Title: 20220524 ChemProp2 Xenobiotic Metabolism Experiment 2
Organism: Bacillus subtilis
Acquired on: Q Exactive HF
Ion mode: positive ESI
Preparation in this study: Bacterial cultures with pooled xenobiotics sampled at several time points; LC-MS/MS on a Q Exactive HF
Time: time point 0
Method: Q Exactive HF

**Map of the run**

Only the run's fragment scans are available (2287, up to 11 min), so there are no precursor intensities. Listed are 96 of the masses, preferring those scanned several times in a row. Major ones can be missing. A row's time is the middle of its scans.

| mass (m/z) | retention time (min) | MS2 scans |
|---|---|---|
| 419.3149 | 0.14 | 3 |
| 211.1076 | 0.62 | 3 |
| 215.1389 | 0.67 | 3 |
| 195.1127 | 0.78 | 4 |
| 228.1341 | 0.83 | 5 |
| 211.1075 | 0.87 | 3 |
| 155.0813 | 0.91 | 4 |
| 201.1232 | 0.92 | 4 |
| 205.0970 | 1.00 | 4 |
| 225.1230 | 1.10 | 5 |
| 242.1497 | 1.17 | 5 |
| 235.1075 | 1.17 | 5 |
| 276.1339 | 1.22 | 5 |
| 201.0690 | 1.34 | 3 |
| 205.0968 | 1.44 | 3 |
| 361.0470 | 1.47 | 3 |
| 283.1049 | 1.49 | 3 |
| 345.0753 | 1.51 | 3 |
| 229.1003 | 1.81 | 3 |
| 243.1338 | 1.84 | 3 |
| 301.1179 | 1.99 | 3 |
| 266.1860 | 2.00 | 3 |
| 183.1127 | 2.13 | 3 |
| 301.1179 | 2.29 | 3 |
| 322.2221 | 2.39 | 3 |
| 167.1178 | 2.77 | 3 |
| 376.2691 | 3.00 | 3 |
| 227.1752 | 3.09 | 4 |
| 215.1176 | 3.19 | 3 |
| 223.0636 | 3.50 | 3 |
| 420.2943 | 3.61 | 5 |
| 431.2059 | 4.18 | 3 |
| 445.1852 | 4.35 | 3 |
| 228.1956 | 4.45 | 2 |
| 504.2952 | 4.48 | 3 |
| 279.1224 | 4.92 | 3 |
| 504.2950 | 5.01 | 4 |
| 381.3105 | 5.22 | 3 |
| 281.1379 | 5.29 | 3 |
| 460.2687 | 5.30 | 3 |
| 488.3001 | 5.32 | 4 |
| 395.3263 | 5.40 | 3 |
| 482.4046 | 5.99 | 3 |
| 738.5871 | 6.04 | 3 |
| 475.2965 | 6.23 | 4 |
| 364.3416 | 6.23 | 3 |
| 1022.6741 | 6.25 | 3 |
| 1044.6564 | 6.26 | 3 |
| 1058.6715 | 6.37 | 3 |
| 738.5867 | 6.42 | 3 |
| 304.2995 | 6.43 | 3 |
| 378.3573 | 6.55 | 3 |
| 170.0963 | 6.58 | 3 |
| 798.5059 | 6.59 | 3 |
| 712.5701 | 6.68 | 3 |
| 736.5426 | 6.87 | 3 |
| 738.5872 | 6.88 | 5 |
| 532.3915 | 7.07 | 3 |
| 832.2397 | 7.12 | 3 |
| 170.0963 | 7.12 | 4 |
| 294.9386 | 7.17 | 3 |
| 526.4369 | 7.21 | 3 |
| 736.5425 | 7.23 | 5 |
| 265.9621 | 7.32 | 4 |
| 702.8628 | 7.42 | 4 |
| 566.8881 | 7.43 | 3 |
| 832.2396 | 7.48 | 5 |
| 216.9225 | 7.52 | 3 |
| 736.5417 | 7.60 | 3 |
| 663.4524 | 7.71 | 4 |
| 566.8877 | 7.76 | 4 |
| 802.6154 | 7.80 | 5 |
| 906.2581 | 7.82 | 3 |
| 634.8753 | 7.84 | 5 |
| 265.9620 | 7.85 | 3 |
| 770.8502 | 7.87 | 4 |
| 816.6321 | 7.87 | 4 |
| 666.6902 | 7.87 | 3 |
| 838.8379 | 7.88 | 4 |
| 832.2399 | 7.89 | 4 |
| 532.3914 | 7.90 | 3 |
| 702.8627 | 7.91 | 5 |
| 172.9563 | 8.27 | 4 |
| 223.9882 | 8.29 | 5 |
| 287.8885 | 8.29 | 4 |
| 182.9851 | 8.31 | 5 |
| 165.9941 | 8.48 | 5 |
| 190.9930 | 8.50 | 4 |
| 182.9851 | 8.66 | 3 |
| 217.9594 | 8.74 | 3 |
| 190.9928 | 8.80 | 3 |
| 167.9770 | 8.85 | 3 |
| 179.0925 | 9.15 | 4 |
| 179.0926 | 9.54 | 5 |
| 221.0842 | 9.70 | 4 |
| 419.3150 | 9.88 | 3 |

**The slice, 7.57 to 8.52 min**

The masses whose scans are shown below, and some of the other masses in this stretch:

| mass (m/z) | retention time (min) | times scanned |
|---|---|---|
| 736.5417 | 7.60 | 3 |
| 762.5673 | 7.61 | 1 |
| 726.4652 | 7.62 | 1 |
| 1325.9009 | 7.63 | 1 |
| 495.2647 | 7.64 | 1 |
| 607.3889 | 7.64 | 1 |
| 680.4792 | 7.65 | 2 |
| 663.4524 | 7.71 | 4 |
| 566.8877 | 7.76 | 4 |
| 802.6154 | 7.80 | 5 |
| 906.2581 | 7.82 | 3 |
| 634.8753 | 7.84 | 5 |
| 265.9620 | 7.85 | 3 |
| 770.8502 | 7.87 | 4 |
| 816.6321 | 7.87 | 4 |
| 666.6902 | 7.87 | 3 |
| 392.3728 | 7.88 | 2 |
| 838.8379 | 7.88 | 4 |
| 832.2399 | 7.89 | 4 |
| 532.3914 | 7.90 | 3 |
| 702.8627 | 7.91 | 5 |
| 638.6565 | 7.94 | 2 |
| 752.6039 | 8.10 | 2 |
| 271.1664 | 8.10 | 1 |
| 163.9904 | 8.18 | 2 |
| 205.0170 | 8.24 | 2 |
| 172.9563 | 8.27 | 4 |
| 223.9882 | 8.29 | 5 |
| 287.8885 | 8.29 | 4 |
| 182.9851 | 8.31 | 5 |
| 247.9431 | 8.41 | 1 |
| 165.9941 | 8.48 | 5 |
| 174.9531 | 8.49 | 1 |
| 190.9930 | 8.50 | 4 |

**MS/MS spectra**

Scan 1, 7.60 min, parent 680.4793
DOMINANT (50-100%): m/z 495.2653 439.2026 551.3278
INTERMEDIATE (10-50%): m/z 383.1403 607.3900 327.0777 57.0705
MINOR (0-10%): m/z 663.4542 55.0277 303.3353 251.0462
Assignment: Likely Tris(2,4-di-tert-butylphenyl)phosphate, CC(C)(C)c1ccc(OP(=O)(Oc2ccc(C(C)(C)C)cc2C(C)(C)C)Oc2ccc(C(C)(C)C)cc2C(C)(C)C)c(C(C)(C)C)c1 (C42H63O4P, [M+NH4]+). Likely class: Organic phosphoric acids and derivatives.
Candidates for C42H63O4P [M+NH4]+, with the chance of each: Tris(2,4-di-tert-butylphenyl)phosphate, CC(C)(C)c1ccc(OP(=O)(Oc2ccc(C(C)(C)C)cc2C(C)(C)C)Oc2ccc(C(C)(C)C)cc2C(C)(C)C)c(C(C)(C)C)c1: 83%; none of these: 17%
Peak assignments: 57.0705: C4H9+ (*C(C)(C)C); 327.0777: C18H16O4P+; 383.1403: C22H24O4P+; 439.2026: C26H32O4P+; 495.2653: C30H40O4P+; 551.3278: C34H48O4P+; 607.3900: C38H56O4P+ (loss of C4H11N); 663.4542: C42H64O4P+ (loss of NH3)

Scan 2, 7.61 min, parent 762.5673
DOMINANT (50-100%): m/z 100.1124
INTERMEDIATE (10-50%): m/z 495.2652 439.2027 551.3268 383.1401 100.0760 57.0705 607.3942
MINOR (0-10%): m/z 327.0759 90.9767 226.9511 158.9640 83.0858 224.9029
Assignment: Low-mass fragments fit 100.1124 C6H14N+, 100.0760 C5H10NO+.

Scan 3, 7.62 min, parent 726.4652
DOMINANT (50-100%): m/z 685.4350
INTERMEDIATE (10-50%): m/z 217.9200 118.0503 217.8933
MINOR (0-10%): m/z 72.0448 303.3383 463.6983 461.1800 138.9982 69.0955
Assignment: Low-mass fragments fit 118.0503 C4H8NO3+, 72.0448 C3H6NO+.

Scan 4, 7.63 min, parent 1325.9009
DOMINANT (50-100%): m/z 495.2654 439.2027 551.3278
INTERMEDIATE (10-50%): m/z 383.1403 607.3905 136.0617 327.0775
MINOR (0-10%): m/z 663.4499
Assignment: Elutes with scan 1, and the two masses fit one molecule, C42H63O4P, as [M+NH4]+ there and [2M+H]+ here. Likely Tris(2,4-di-tert-butylphenyl)phosphate, CC(C)(C)c1ccc(OP(=O)(Oc2ccc(C(C)(C)C)cc2C(C)(C)C)Oc2ccc(C(C)(C)C)cc2C(C)(C)C)c(C(C)(C)C)c1 (C42H63O4P, [2M+H]+). Likely class: Organic phosphoric acids and derivatives. This ion alone may not settle the call.
Peak assignments: 327.0775: C18H16O4P+; 383.1403: C22H24O4P+; 439.2027: C26H32O4P+; 495.2654: C30H40O4P+

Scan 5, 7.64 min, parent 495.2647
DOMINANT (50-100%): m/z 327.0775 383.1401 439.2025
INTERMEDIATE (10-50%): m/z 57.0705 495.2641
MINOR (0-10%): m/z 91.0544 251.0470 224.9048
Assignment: C30H40O4P+; most likely C30H39O4P as [M+H]+. No structure assigned. Likely class: Organic phosphoric acids and derivatives.
Candidates for C30H39O4P [M+H]+, with the chance of each: tris(4-tert-butylphenyl) phosphate, CC(C)(C)c1ccc(OP(=O)(Oc2ccc(C(C)(C)C)cc2)Oc2ccc(C(C)(C)C)cc2)cc1: 53%; Tris(tert-butylphenyl) phosphate, CC(C)(C)c1ccccc1OP(=O)(Oc1ccccc1C(C)(C)C)Oc1ccccc1C(C)(C)C: 9%; tris[4-(2-methylpropyl)phenyl] phosphate, CC(C)Cc1ccc(OP(=O)(Oc2ccc(CC(C)C)cc2)Oc2ccc(CC(C)C)cc2)cc1: 6%; none of these: 32%
Peak assignments: 57.0705: C4H9+; 327.0775: C18H16O4P+; 383.1401: C22H24O4P+; 439.2025: C26H32O4P+ (loss of C4H8); 495.2641: C30H40O4P+ (precursor)

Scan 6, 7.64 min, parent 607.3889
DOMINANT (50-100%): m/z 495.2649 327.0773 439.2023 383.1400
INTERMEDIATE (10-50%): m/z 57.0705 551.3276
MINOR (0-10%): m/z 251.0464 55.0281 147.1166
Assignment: C38H56O4P+; most likely C38H55O4P as [M+H]+. No structure assigned. Likely class: Organic phosphoric acids and derivatives.
Candidates for C38H55O4P [M+H]+, with the chance of each: CC(C)(C)c1ccc(OP(=O)(Oc2ccc(C(C)(C)C)cc2C(C)(C)C)Oc2ccc(C(C)(C)C)cc2C(C)(C)C)cc1 (in silico): 15%; (2-tert-butylphenyl) bis(2,4-ditert-butylphenyl) phosphate, CC(C)(C)c1ccc(OP(=O)(Oc2ccccc2C(C)(C)C)Oc2ccc(C(C)(C)C)cc2C(C)(C)C)c(C(C)(C)C)c1: 14%; none of these: 71%
Peak assignments: 57.0705: C4H9+; 251.0464: C12H12O4P+; 327.0773: C18H16O4P+; 383.1400: C22H24O4P+; 439.2023: C26H32O4P+; 495.2649: C30H40O4P+; 551.3276: C34H48O4P+ (loss of C4H8)

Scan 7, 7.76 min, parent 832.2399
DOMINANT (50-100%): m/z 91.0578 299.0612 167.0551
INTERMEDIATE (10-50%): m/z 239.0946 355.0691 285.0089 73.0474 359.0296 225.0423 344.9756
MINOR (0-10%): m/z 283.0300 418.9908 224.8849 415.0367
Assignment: Reads as siloxane background ion.

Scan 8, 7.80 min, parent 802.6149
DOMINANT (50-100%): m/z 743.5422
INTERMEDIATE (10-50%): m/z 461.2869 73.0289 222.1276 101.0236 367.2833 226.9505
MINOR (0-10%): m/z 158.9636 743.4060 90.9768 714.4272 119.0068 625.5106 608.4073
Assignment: The ion is C46H85NNaO8+. This ion alone may not settle the call.
Peak assignments: 73.0289: C3H5O2+; 101.0236: C4H5O3+; 222.1276: C16H16N+; 461.2869: C25H42NaO6+; 743.5422: C43H76NaO8+ (loss of C3H9N)

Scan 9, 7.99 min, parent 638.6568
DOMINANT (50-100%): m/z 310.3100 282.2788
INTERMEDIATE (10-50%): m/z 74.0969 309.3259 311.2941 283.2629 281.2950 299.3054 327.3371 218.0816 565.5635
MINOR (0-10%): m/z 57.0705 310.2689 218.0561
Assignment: Tentative formulas, best first: C40H84N3O2+ 0.10. Low-mass fragments fit 74.0969 C4H12N+.

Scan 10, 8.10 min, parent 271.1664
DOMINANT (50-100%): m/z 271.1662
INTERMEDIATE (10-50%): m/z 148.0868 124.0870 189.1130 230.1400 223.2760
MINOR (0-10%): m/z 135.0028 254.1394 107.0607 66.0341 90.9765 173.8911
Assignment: Best ion formula, uncertain: C14H19N6+.
Peak assignments: 66.0341: C4H4N+; 107.0607: C6H7N2+; 124.0870: C6H10N3+; 148.0868: C8H10N3+; 189.1130: C10H13N4+ (loss of C4H6N2); 230.1400: C12H16N5+ (loss of C2H3N); 254.1394: C14H16N5+ (loss of NH3); 271.1662: C14H19N6+ (precursor)

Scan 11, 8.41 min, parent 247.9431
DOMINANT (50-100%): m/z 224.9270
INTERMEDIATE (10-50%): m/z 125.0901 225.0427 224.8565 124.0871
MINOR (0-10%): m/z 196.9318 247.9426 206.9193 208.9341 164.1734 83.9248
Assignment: Reads as inorganic or metal-containing ion.

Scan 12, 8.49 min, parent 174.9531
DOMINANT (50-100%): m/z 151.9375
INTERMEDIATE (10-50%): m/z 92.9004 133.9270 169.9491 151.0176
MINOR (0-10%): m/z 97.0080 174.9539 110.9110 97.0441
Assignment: Reads as inorganic or metal-containing ion.

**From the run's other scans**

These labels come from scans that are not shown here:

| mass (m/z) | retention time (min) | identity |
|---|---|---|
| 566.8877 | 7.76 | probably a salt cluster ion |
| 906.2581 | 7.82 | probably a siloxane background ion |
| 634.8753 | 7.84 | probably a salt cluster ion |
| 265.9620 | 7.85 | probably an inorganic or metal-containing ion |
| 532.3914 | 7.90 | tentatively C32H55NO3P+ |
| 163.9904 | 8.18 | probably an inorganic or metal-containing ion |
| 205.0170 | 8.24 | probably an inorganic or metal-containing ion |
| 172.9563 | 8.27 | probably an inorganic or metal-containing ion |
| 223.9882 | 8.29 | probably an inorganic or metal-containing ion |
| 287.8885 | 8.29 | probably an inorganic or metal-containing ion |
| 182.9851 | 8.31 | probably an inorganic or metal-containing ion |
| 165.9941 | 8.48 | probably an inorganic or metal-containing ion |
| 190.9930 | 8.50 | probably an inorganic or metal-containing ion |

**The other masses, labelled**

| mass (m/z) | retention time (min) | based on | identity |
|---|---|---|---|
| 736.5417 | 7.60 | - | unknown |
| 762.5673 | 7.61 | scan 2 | unknown |
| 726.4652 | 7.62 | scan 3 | unknown |
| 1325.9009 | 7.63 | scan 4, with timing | probably [2M+H]+ of the molecule that gives 680.4792 (likely Tris(2,4-di-tert-butylphenyl)phosphate), usually a lab contaminant |
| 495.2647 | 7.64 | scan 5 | probably C30H39O4P [M+H]+ |
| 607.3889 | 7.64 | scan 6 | probably C38H55O4P [M+H]+ |
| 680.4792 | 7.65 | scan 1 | likely Tris(2,4-di-tert-butylphenyl)phosphate, C42H63O4P [M+NH4]+, usually a lab contaminant |
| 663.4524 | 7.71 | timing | probably [M+H]+ of the molecule that gives 680.4792 (likely Tris(2,4-di-tert-butylphenyl)phosphate), usually a lab contaminant |
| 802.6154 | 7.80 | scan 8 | probably C46H85NNaO8+ |
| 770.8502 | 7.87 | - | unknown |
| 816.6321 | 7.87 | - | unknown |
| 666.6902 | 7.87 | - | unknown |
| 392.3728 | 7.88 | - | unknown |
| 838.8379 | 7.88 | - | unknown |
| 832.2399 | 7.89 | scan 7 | probably a siloxane background ion |
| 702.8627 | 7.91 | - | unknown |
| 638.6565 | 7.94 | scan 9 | unknown |
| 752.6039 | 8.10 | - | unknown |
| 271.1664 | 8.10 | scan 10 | tentatively C14H19N6+ |
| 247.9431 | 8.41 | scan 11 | probably an inorganic or metal-containing ion |
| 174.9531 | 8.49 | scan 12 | probably an inorganic or metal-containing ion |

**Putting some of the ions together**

- At 7.65 min, 3 masses probably come from one molecule, likely Tris(2,4-di-tert-butylphenyl)phosphate (C42H63O4P), usually a lab contaminant: 680.4792 [M+NH4]+, 663.4524 [M+H]+ and 1325.9009 [2M+H]+.